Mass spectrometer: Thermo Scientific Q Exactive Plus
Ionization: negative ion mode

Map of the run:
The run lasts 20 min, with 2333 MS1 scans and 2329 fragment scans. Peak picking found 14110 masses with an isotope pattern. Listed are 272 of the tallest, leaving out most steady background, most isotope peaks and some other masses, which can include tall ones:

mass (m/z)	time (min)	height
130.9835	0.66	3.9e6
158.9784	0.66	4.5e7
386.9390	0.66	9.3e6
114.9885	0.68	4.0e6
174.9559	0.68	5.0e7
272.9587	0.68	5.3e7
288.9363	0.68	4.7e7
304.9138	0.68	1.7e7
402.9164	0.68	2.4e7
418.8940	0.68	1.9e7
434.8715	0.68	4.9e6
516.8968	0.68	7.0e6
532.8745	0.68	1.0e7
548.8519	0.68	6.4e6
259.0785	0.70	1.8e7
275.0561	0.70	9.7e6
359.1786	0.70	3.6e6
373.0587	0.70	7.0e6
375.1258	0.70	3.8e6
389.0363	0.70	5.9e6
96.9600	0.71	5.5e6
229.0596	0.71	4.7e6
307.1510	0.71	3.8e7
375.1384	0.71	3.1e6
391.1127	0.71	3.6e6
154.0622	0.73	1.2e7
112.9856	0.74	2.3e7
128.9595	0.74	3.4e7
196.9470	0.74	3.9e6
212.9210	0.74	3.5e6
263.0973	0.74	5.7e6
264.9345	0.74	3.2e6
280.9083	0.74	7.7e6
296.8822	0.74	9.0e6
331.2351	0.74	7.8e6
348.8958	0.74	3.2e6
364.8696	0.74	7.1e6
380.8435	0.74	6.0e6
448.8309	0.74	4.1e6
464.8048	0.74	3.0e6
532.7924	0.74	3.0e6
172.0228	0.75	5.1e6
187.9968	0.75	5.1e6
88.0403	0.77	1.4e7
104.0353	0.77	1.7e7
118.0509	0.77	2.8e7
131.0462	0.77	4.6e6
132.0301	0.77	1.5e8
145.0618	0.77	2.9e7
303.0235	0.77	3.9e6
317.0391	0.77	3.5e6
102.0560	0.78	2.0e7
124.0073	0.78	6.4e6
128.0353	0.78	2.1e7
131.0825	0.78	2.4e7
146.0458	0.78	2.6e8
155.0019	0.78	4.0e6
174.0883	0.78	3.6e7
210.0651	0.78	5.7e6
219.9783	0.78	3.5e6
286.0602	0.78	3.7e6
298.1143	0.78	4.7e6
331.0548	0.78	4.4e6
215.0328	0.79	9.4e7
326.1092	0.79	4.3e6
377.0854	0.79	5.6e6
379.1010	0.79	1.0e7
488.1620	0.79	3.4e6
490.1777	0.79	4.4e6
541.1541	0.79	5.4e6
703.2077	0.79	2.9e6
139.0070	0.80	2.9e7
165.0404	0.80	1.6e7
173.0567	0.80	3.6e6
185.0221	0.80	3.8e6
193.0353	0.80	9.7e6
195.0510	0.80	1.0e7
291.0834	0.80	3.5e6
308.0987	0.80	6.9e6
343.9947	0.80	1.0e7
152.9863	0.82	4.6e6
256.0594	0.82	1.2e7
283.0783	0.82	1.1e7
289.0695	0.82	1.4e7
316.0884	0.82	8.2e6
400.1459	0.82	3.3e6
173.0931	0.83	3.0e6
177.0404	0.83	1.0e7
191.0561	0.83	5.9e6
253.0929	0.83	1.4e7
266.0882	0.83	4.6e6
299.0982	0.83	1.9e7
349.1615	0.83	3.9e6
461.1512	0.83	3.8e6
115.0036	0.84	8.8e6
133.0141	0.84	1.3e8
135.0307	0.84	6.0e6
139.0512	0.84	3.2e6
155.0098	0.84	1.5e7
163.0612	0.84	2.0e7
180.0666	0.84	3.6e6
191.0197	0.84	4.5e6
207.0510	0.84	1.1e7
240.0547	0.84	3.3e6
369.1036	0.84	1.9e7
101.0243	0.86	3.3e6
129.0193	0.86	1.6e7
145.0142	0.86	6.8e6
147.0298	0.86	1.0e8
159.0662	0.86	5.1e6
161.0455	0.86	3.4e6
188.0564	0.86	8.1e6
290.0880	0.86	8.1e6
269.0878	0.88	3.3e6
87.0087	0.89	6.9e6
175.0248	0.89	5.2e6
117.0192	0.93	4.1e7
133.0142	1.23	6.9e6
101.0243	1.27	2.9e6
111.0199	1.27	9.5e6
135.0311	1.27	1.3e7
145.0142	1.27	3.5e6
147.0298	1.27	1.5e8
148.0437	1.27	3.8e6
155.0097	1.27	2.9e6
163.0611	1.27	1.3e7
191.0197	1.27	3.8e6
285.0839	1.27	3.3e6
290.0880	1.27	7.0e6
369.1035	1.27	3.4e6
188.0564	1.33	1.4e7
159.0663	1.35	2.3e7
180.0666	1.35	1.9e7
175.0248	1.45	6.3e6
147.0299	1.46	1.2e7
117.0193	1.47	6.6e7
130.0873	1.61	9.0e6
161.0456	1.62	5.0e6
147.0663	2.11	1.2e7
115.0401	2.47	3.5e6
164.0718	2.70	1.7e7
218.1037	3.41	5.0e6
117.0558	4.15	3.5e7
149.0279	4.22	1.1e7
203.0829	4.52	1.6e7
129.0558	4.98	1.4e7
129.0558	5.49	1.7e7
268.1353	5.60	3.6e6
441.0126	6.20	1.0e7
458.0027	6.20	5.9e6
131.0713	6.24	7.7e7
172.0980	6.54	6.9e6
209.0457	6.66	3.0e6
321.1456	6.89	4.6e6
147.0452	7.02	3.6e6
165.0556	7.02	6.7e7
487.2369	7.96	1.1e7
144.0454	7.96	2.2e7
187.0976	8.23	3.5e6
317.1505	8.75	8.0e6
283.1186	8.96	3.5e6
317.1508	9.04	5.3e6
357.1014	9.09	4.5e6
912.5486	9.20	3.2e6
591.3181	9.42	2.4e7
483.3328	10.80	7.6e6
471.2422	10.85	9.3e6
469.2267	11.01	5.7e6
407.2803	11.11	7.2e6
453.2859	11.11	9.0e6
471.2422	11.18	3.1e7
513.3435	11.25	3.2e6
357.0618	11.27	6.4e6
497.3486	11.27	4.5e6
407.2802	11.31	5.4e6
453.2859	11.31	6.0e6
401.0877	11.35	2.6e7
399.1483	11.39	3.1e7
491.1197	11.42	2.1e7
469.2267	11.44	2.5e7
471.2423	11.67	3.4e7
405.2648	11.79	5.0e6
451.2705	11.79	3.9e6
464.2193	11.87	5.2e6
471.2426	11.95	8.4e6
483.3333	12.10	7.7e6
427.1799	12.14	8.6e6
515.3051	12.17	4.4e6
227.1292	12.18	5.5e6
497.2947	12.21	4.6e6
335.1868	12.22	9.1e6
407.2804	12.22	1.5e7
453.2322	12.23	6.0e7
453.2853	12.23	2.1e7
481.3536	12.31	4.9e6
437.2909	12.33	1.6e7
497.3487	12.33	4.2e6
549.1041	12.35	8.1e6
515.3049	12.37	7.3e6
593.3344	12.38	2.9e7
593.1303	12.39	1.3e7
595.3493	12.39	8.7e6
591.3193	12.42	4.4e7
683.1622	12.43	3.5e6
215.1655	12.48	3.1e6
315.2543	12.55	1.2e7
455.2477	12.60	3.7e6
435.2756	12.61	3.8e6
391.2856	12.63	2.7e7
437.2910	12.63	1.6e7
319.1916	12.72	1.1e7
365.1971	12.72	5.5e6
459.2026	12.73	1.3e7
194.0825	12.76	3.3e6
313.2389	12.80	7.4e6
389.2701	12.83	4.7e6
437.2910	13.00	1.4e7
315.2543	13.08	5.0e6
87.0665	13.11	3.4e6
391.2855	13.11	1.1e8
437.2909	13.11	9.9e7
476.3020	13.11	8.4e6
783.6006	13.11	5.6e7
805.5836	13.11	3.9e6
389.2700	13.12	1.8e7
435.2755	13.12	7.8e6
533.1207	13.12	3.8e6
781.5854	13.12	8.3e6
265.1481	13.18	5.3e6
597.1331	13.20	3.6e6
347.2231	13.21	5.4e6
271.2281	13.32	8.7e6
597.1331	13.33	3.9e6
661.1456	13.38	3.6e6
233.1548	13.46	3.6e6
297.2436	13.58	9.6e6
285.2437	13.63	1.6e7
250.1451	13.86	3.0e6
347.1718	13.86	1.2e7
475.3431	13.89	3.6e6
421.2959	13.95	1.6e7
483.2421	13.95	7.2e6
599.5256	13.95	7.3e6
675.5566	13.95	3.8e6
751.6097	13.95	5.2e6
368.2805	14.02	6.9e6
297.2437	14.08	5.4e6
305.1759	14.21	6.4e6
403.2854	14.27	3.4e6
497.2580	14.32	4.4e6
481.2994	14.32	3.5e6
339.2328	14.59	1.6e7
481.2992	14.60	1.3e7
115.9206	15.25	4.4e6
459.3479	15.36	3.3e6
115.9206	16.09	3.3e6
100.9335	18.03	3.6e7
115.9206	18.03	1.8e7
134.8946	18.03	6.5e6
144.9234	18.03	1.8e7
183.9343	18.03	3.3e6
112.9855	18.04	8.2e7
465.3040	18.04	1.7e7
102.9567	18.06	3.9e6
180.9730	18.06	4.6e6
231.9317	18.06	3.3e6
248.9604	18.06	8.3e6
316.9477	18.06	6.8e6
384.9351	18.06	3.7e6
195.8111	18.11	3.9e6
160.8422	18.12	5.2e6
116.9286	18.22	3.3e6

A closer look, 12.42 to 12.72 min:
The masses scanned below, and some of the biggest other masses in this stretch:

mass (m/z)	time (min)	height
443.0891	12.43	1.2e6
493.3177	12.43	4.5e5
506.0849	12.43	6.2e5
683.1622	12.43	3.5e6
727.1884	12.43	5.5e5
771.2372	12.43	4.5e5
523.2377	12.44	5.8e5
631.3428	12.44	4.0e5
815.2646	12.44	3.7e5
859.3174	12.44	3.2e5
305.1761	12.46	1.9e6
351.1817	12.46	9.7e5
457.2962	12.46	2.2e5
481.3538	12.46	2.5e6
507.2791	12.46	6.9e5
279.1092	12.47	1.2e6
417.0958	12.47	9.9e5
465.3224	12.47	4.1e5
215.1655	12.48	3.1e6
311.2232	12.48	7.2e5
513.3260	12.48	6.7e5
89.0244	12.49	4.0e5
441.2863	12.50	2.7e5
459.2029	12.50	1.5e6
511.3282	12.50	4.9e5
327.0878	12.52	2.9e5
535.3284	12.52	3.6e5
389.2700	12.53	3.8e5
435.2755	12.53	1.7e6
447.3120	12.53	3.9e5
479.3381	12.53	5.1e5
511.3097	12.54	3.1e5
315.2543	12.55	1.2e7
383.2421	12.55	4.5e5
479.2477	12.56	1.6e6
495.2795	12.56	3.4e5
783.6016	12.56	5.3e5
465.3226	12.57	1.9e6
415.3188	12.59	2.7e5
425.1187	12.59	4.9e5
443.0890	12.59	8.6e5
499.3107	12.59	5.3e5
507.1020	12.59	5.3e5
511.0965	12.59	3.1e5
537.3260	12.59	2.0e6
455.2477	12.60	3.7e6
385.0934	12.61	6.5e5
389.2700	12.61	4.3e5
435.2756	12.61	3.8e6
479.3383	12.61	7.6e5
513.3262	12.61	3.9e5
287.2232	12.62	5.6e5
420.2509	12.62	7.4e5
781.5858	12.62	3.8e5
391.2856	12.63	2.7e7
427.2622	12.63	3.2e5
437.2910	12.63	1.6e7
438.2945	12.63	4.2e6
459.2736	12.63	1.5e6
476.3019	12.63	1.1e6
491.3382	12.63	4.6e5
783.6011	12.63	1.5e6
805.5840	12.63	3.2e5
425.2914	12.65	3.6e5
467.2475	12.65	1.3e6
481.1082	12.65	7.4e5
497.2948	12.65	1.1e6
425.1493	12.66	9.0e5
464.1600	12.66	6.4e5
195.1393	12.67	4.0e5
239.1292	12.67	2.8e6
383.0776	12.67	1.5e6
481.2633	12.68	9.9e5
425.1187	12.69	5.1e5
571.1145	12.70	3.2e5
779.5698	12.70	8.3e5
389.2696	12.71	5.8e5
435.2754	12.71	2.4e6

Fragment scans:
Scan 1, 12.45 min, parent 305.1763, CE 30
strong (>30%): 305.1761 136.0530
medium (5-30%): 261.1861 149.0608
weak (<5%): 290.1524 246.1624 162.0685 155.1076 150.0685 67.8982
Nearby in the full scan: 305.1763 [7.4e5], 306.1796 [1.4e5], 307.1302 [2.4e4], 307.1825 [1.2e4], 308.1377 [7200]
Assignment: Ion formula C18H25O4-; adduct and structure open.
Assigned peaks:
- m/z 136.0530 C8H8O2-•
- m/z 149.0608 C9H9O2-
- m/z 261.1861 C17H25O2- loss of CO2
- m/z 305.1761 C18H25O4- (precursor)

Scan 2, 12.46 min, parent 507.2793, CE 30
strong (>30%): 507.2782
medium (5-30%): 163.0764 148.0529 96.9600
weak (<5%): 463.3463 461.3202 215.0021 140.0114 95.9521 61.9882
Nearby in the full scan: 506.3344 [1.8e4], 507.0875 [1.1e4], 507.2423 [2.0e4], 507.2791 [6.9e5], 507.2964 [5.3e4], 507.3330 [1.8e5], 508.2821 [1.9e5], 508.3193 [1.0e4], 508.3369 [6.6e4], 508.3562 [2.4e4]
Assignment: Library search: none. Candidate ion formulas, none certain: C28H43O6S- 0.22.

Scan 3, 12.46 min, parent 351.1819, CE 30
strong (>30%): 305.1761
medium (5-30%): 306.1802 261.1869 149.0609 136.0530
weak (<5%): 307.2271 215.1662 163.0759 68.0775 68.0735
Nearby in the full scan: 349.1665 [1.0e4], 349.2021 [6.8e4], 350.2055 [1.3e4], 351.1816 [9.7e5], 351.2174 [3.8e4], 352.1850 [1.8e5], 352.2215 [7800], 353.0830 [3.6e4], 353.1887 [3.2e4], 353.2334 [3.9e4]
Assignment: Ion formula C19H27O6-; adduct and structure open.
Assigned peaks:
- m/z 136.0530 C8H8O2-•
- m/z 149.0609 C9H9O2-
- m/z 305.1761 C18H25O4- loss of CH2O2

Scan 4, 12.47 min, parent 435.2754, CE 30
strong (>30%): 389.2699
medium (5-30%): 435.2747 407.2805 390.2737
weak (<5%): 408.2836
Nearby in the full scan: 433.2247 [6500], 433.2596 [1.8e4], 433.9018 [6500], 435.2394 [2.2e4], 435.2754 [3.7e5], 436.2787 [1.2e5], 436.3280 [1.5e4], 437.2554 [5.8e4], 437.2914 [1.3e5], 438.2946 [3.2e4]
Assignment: Ion formula C25H39O6-; adduct and structure open. Class: Steroids and steroid derivatives.
Assigned peaks:
- m/z 389.2699 C24H37O4- loss of CH2O2
- m/z 407.2805 C24H39O5- loss of CO
- m/z 435.2747 C25H39O6- (precursor)

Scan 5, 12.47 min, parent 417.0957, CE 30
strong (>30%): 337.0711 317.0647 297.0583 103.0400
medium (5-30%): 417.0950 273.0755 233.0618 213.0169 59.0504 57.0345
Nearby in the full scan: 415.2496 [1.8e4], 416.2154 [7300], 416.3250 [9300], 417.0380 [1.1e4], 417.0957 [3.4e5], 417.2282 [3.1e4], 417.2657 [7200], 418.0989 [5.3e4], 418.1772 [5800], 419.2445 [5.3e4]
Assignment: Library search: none. Formula: undetermined.

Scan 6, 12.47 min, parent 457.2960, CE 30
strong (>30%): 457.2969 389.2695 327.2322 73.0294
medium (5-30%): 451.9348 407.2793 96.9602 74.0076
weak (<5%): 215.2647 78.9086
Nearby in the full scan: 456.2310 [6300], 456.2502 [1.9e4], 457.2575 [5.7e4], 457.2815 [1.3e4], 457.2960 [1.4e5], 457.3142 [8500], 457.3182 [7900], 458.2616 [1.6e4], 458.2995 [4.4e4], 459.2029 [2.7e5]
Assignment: Ion formula probably C28H41O5-.
Assigned peaks:
- m/z 73.0294 C3H5O2-
- m/z 327.2322 C22H31O2-
- m/z 389.2695 C24H37O4- loss of C4H4O
- m/z 407.2793 C24H39O5- loss of C4H2
- m/z 457.2969 C28H41O5- (precursor)

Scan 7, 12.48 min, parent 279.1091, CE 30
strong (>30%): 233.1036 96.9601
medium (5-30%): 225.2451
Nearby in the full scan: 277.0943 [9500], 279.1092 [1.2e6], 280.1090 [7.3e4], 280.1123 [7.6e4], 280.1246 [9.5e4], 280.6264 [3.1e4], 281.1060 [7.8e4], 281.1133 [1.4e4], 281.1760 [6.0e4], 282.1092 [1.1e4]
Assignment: Ion formula C11H19O8-; adduct and structure open. A better scan would help confirm this.

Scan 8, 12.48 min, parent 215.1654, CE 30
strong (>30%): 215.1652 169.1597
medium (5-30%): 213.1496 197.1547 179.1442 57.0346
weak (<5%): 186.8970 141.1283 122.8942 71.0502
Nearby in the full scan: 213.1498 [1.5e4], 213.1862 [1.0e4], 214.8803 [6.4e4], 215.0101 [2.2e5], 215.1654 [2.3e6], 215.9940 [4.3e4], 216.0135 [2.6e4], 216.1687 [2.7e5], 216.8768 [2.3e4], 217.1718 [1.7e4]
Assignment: Ion formula C12H23O3-; adduct and structure open.
Assigned peaks:
- m/z 57.0346 C3H5O-
- m/z 71.0502 C4H7O-
- m/z 141.1283 C9H17O- loss of C3H6O2
- m/z 169.1597 C11H21O- loss of CH2O2
- m/z 179.1442 C12H19O- loss of 2 H2O
- m/z 197.1547 C12H21O2- loss of H2O
- m/z 215.1652 C12H23O3- (precursor)

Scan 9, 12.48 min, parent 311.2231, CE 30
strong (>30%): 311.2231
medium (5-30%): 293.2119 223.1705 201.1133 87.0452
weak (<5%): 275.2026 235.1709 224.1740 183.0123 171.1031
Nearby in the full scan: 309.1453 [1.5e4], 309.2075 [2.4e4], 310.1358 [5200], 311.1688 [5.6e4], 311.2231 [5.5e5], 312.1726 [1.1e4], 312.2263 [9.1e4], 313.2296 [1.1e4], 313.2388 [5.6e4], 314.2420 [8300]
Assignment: Ion formula C18H31O4-; adduct and structure open. Class: Fatty Acyls.
Assigned peaks:
- m/z 87.0452 C4H7O2-
- m/z 171.1031 C9H15O3-
- m/z 201.1133 C10H17O4-
- m/z 223.1705 C14H23O2- loss of C4H8O2
- m/z 235.1709 C15H23O2- loss of C3H8O2
- m/z 293.2119 C18H29O3- loss of H2O
- m/z 311.2231 C18H31O4- (precursor)

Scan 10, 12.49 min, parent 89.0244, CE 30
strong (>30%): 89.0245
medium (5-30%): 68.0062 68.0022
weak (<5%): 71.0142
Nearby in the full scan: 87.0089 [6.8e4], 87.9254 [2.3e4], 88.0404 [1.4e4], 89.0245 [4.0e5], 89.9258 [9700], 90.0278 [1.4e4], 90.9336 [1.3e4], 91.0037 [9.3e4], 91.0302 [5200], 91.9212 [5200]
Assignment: Likely formula C3H6O3 ([M-H]-, ion C3H5O3-).

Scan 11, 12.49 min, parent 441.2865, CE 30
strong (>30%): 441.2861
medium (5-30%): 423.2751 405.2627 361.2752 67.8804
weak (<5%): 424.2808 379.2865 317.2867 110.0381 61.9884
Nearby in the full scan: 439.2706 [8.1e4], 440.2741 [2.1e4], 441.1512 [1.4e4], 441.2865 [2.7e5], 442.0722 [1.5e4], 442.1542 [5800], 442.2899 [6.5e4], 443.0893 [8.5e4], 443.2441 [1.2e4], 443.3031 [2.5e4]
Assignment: Ion formula probably C24H41O7-.
Assigned peaks:
- m/z 361.2752 C23H37O3- loss of CH4O4
- m/z 423.2751 C24H39O6- loss of H2O
- m/z 441.2861 C24H41O7- (precursor)
Structure candidates for C24H42O7 [M-H]-, most likely first:
- 5-oxohenicosane-1,3,21-tricarboxylic acid, O=C(O)CCCCCCCCCCCCCCCCC(=O)CC(CCC(=O)O)C(=O)O, p=0.16
- something else, p=0.84

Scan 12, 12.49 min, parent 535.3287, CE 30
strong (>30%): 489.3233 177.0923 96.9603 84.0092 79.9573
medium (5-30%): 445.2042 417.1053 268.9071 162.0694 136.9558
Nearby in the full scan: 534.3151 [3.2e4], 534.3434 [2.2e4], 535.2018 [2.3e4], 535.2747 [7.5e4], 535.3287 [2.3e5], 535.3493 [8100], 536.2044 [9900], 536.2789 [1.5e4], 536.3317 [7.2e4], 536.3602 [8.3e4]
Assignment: Ion formula probably C30H47O8-.

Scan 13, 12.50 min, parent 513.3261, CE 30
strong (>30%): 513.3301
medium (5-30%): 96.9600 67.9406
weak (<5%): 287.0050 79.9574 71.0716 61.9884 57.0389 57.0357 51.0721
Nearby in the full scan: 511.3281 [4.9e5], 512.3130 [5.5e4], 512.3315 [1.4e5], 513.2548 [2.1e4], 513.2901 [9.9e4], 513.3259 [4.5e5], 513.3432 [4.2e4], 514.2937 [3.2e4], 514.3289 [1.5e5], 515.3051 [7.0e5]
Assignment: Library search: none. Candidate ion formulas, none certain: C28H49O6S- 0.13.

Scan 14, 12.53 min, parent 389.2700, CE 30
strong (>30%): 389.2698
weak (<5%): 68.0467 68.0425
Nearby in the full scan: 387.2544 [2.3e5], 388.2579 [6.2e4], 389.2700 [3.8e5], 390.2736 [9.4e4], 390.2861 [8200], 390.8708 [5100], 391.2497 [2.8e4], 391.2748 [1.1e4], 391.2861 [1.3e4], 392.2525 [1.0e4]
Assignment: Appears at about the same time as scan 4, which has this ion among its fragments, so it may be a piece broken off in the ion source. Without that clue: Ion formula probably C24H37O4-. Another ion of the same compound would help confirm this.

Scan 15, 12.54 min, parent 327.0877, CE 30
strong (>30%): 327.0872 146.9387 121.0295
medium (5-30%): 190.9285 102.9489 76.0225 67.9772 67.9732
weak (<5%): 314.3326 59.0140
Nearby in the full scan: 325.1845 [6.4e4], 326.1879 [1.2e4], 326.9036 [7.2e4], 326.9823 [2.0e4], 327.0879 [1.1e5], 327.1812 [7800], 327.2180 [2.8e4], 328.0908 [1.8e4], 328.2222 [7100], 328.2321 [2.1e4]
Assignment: Ion formula probably C18H15O6-. Possibly formed in the source. The spectrum may be mixed.

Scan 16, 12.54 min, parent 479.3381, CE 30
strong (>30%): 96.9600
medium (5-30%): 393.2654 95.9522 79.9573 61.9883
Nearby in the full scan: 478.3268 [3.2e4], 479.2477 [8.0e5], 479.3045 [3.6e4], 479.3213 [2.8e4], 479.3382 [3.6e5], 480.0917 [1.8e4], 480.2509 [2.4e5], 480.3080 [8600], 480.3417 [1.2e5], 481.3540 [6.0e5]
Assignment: Ion formula probably C28H47O6-. The spectrum may be mixed.

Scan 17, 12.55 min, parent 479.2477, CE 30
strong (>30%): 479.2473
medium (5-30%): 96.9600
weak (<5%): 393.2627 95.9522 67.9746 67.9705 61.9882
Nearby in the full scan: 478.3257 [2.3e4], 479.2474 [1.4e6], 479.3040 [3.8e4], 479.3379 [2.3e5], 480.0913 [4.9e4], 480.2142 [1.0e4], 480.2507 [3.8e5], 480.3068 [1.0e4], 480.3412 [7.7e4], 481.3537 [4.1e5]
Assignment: Likely formula C26H40O6S ([M-H]-, ion C26H39O6S-).
Assigned peaks:
- m/z 96.9600 HO4S-
- m/z 479.2473 C26H39O6S- (precursor)

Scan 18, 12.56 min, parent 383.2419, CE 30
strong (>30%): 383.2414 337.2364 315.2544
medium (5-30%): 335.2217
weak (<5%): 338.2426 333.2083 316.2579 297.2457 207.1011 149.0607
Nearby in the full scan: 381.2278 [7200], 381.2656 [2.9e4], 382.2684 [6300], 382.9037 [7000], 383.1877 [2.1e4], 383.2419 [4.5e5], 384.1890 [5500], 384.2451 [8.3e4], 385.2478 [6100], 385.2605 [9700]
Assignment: Ion formula probably C19H36NaO6-. Another ion of the same compound would help confirm this.
Assigned peaks:
- m/z 315.2544 C18H35O4- loss of CHNaO2
- m/z 337.2364 C18H34NaO4- loss of CH2O2
- m/z 383.2414 C19H36NaO6- (precursor)

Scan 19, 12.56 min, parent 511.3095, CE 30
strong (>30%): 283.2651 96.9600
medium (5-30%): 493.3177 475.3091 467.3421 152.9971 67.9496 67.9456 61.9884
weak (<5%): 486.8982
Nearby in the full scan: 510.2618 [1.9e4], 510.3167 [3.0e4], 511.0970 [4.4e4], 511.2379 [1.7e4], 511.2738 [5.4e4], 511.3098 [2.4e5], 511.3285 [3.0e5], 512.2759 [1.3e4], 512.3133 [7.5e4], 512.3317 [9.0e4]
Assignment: Ion formula C28H47O6S-; adduct and structure open. Another ion of the same compound would help confirm this. The spectrum may be mixed.

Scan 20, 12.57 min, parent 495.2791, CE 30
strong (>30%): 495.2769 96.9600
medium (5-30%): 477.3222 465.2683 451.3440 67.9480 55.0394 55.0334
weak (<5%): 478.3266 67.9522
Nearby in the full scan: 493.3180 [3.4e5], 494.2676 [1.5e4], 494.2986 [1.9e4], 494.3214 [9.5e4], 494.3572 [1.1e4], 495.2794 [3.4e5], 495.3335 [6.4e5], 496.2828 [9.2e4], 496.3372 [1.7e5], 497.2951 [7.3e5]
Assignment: Ion formula probably C27H43O6S-. Another ion of the same compound would help confirm this. The spectrum may be mixed.
Assigned peaks:
- m/z 96.9600 HO4S-
- m/z 465.2683 C26H41O5S- loss of CH2O
- m/z 495.2769 C27H43O6S- (precursor)

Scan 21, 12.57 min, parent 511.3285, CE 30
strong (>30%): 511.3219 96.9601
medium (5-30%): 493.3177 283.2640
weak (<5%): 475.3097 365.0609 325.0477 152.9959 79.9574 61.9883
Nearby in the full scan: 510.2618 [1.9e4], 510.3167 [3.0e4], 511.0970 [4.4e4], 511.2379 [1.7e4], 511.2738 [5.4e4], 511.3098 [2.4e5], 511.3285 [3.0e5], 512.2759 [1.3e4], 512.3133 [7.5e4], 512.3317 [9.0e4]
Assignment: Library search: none. Formula: undetermined. The spectrum may be mixed.

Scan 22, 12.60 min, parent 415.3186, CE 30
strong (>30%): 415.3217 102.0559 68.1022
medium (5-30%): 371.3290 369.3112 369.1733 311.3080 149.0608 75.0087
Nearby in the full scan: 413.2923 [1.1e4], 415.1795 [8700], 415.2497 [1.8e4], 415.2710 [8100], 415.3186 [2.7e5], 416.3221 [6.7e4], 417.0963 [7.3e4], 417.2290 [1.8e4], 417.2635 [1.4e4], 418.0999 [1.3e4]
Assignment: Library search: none. Formula: undetermined. Precursor loses CO2 to 371.3290.

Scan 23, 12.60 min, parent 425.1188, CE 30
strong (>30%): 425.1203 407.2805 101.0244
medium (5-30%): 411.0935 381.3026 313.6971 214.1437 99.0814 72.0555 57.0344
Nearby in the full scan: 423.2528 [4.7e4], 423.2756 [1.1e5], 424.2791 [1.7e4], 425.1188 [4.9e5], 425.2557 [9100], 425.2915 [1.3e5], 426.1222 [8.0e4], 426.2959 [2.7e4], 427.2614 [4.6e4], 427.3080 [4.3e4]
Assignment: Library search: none. Formula: undetermined.

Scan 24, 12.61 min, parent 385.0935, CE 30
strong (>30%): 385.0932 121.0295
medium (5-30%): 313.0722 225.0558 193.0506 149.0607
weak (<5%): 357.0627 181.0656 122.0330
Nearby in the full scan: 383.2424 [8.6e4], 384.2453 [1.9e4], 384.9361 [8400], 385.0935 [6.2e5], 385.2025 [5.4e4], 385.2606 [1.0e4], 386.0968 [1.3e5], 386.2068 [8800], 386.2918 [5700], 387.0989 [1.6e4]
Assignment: Likely formula C20H18O8 ([M-H]-, ion C20H17O8-).
Assigned peaks:
- m/z 121.0295 C7H5O2-
- m/z 149.0607 C9H9O2-
- m/z 181.0656 C13H9O-
- m/z 193.0506 C10H9O4-
- m/z 225.0558 C14H9O3-
- m/z 313.0722 C17H13O6- loss of C3H4O2
- m/z 385.0932 C20H17O8- (precursor)

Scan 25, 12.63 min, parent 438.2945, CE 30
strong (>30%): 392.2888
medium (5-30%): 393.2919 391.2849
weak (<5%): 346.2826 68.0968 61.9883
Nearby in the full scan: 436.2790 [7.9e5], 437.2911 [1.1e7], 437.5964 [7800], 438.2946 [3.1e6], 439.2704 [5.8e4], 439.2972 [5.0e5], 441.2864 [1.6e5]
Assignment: Ion formula C25H41O6-; adduct and structure open. The selected precursor is its M+1 isotope peak.

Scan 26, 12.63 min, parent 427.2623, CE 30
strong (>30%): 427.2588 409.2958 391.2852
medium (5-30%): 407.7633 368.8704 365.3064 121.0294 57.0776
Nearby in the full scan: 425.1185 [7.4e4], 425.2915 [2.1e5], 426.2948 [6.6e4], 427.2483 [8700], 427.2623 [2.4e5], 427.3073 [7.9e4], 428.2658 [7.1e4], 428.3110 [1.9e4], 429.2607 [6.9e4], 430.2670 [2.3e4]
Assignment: [M+Cl]- of C24H40O4; best candidate, uncertain: ChenoDeoxyCholic acid, CC(CCC(=O)O)C1CCC2C3C(O)CC4CC(O)CCC4(C)C3CCC12C.

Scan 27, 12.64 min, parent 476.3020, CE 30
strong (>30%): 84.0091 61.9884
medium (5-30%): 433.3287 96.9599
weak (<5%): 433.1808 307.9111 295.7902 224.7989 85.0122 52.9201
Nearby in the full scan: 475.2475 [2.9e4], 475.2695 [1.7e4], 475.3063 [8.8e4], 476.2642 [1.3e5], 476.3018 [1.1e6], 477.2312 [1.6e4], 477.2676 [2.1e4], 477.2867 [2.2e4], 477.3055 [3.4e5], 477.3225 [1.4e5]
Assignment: Ion formula probably C27H42NO6-. Another ion of the same compound would help confirm this.
Assigned peaks:
- m/z 84.0091 C3H2NO2-

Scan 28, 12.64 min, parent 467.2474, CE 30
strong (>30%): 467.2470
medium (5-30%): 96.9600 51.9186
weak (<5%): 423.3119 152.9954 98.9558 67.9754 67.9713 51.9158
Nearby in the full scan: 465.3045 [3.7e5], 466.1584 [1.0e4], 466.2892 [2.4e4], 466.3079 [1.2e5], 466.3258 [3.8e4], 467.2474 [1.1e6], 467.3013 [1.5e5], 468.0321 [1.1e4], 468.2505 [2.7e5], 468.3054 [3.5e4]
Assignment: Likely formula C25H40O6S ([M-H]-, ion C25H39O6S-).
Assigned peaks:
- m/z 96.9600 HO4S-
- m/z 467.2470 C25H39O6S- (precursor)
Structure candidates for C25H40O6S [M-H]-, most likely first:
- halisulfate 9, CC1CCC2C(=CCCC2(C)C)C1(C)CCC(CCCC1=CC(=O)OC1)COS(=O)(=O)O, p=0.43
- CC1CCC2C(=CCCC2(C)C)C1(C)CCC(CCCC1=CCOC1=O)COS(=O)(=O)O, p=0.06
- something else, p=0.51

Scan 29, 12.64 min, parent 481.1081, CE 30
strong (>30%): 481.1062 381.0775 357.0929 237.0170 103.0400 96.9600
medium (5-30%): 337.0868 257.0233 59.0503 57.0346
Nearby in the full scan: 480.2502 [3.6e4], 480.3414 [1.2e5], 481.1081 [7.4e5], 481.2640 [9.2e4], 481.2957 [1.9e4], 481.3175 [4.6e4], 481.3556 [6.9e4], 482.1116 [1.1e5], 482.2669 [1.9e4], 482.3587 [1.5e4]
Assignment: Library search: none. Formula: undetermined.

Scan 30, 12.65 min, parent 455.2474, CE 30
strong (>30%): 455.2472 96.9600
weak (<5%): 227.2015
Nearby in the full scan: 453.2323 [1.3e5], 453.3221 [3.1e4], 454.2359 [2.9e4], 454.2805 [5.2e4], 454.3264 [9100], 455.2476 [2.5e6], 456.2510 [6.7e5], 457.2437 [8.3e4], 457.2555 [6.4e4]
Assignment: [M-H]- of C24H40O6S; probably SLCA - Sulfolithocholic acid, CC(CCC(=O)O)C1CCC2C3CCC4CC(OS(=O)(=O)O)CCC4(C)C3CCC12C or a near isomer. Class: Steroids and steroid derivatives.
Assigned peaks:
- m/z 96.9600 HO4S-
- m/z 455.2472 C24H39O6S- (precursor)
Structure candidates for C24H40O6S [M-H]-, most likely first:
- SLCA - Sulfolithocholic acid, CC(CCC(=O)O)C1CCC2C3CCC4CC(OS(=O)(=O)O)CCC4(C)C3CCC12C, p=0.42
- something else, p=0.58

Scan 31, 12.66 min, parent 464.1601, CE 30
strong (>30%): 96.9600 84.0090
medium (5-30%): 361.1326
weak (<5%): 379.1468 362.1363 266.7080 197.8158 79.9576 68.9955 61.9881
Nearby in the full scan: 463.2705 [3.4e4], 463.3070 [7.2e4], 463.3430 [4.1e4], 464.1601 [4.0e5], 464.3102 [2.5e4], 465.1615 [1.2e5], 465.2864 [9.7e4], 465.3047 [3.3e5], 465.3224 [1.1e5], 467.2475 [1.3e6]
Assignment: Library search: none. Candidate ion formulas, none certain: C19H30NO10S- 0.53. If right, neutral C19H31NO10S, [M-H]-. Under C19H30NO10S-: fragments: 361.1326 C16H25O7S-, 96.9600 HO4S-, 84.0090 C3H2NO2-.

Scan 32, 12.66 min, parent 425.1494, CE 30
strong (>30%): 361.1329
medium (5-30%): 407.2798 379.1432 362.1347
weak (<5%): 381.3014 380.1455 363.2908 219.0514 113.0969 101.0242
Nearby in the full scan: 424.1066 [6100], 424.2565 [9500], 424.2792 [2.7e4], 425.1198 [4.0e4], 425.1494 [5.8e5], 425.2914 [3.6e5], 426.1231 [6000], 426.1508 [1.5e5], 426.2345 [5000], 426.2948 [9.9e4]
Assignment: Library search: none. Candidate ion formulas, none certain: C18H25N4O6S- 0.10. Precursor loses CH2O2 to 379.1432, CH2O2 + H2O to 361.1329.

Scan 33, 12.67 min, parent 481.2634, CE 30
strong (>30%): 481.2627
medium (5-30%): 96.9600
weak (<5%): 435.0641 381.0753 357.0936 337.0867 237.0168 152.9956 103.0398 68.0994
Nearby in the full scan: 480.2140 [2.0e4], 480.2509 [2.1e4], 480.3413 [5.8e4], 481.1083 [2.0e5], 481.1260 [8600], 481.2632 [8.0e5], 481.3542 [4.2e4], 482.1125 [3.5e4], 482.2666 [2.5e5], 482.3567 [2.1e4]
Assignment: Ion formula probably C26H41O6S-.
Assigned peaks:
- m/z 96.9600 HO4S-
- m/z 103.0398 C4H7O3-
- m/z 481.2627 C26H41O6S- (precursor)

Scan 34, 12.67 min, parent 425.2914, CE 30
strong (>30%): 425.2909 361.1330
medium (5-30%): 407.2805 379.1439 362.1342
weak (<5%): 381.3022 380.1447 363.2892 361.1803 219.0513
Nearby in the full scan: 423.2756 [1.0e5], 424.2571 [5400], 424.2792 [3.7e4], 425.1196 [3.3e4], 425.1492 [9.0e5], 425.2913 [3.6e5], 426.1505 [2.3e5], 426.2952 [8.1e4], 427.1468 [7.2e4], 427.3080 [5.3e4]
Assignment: Ion formula probably C24H41O6-. Some main peaks are unassigned, so the spectrum may be mixed. The spectrum may be mixed.

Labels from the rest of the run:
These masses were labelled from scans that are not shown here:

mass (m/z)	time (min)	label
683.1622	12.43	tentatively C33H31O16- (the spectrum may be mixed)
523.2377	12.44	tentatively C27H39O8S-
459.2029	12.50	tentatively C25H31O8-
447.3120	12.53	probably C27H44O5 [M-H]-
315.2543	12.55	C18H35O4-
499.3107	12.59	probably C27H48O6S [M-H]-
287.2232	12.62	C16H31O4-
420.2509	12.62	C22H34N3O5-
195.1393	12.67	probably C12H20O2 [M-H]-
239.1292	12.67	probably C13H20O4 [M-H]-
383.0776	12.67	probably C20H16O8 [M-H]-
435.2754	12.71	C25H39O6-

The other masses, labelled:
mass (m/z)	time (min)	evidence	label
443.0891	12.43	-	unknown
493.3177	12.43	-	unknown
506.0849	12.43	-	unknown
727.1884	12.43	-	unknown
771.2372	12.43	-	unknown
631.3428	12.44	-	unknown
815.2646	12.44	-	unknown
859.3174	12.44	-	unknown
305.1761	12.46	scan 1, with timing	C18H25O4-, probably an in-source fragment of the molecule that gives 351.1817 (C19H27O6-)
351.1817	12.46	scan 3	C19H27O6-
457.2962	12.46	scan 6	tentatively C28H41O5-
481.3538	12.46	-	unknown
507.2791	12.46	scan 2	unknown
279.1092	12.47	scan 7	probably C11H19O8-
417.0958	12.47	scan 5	unknown
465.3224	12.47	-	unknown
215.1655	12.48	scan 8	C12H23O3-
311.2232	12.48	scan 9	C18H31O4-
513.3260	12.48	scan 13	unknown
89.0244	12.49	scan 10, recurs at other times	probably C3H6O3 [M-H]- (perhaps background, or a peak's tail)
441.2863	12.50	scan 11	tentatively C24H41O7-
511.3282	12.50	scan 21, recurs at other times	unknown (perhaps background, or a peak's tail)
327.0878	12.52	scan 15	tentatively C18H15O6- (the spectrum may be mixed)
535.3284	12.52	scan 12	tentatively C30H47O8-
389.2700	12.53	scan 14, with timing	C24H37O4-, probably an in-source fragment of the molecule that gives 435.2755 (C25H39O6-)
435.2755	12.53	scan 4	C25H39O6-
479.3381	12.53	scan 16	tentatively C28H47O6- (the spectrum may be mixed)
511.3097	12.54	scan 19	probably C28H47O6S- (the spectrum may be mixed)
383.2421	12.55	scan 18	tentatively C19H36NaO6-
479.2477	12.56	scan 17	probably C26H40O6S [M-H]-
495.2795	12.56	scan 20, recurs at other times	tentatively C27H43O6S- (the spectrum may be mixed) (perhaps background, or a peak's tail)
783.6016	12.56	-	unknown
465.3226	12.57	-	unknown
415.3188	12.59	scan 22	unknown
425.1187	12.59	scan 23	unknown
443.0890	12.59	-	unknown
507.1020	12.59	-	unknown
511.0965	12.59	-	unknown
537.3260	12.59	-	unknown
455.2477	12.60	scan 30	likely SLCA - Sulfolithocholic acid or an isomer, C24H40O6S [M-H]-
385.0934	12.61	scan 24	probably C20H18O8 [M-H]-
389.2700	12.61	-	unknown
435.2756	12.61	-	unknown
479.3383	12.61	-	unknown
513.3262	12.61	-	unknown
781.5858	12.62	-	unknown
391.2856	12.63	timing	probably [M-H]- of the molecule that gives 427.2622 (tentatively ChenoDeoxyCholic acid)
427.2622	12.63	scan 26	tentatively ChenoDeoxyCholic acid, C24H40O4 [M+Cl]-
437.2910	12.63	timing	probably [M+HCOO]- of the molecule that gives 427.2622 (tentatively ChenoDeoxyCholic acid)
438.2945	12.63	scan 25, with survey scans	probably an isotope peak of 437.2910
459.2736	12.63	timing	probably [M-H+HCOONa]- of the molecule that gives 427.2622 (tentatively ChenoDeoxyCholic acid)
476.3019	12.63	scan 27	tentatively C27H42NO6-
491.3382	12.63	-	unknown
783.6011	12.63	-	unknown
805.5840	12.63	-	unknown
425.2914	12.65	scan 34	tentatively C24H41O6- (the spectrum may be mixed)
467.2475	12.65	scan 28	probably C25H40O6S [M-H]-
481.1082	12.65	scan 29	unknown
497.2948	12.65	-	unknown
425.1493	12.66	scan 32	unknown
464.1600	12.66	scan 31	unknown
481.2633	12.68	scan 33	tentatively C26H41O6S-
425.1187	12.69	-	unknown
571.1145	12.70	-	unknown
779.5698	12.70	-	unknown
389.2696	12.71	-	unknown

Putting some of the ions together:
- At 12.63 min, 4 masses probably come from one molecule, tentatively ChenoDeoxyCholic acid (C24H40O4): 427.2622 [M+Cl]-, 391.2856 [M-H]-, 437.2910 [M+HCOO]- and 459.2736 [M-H+HCOONa]-.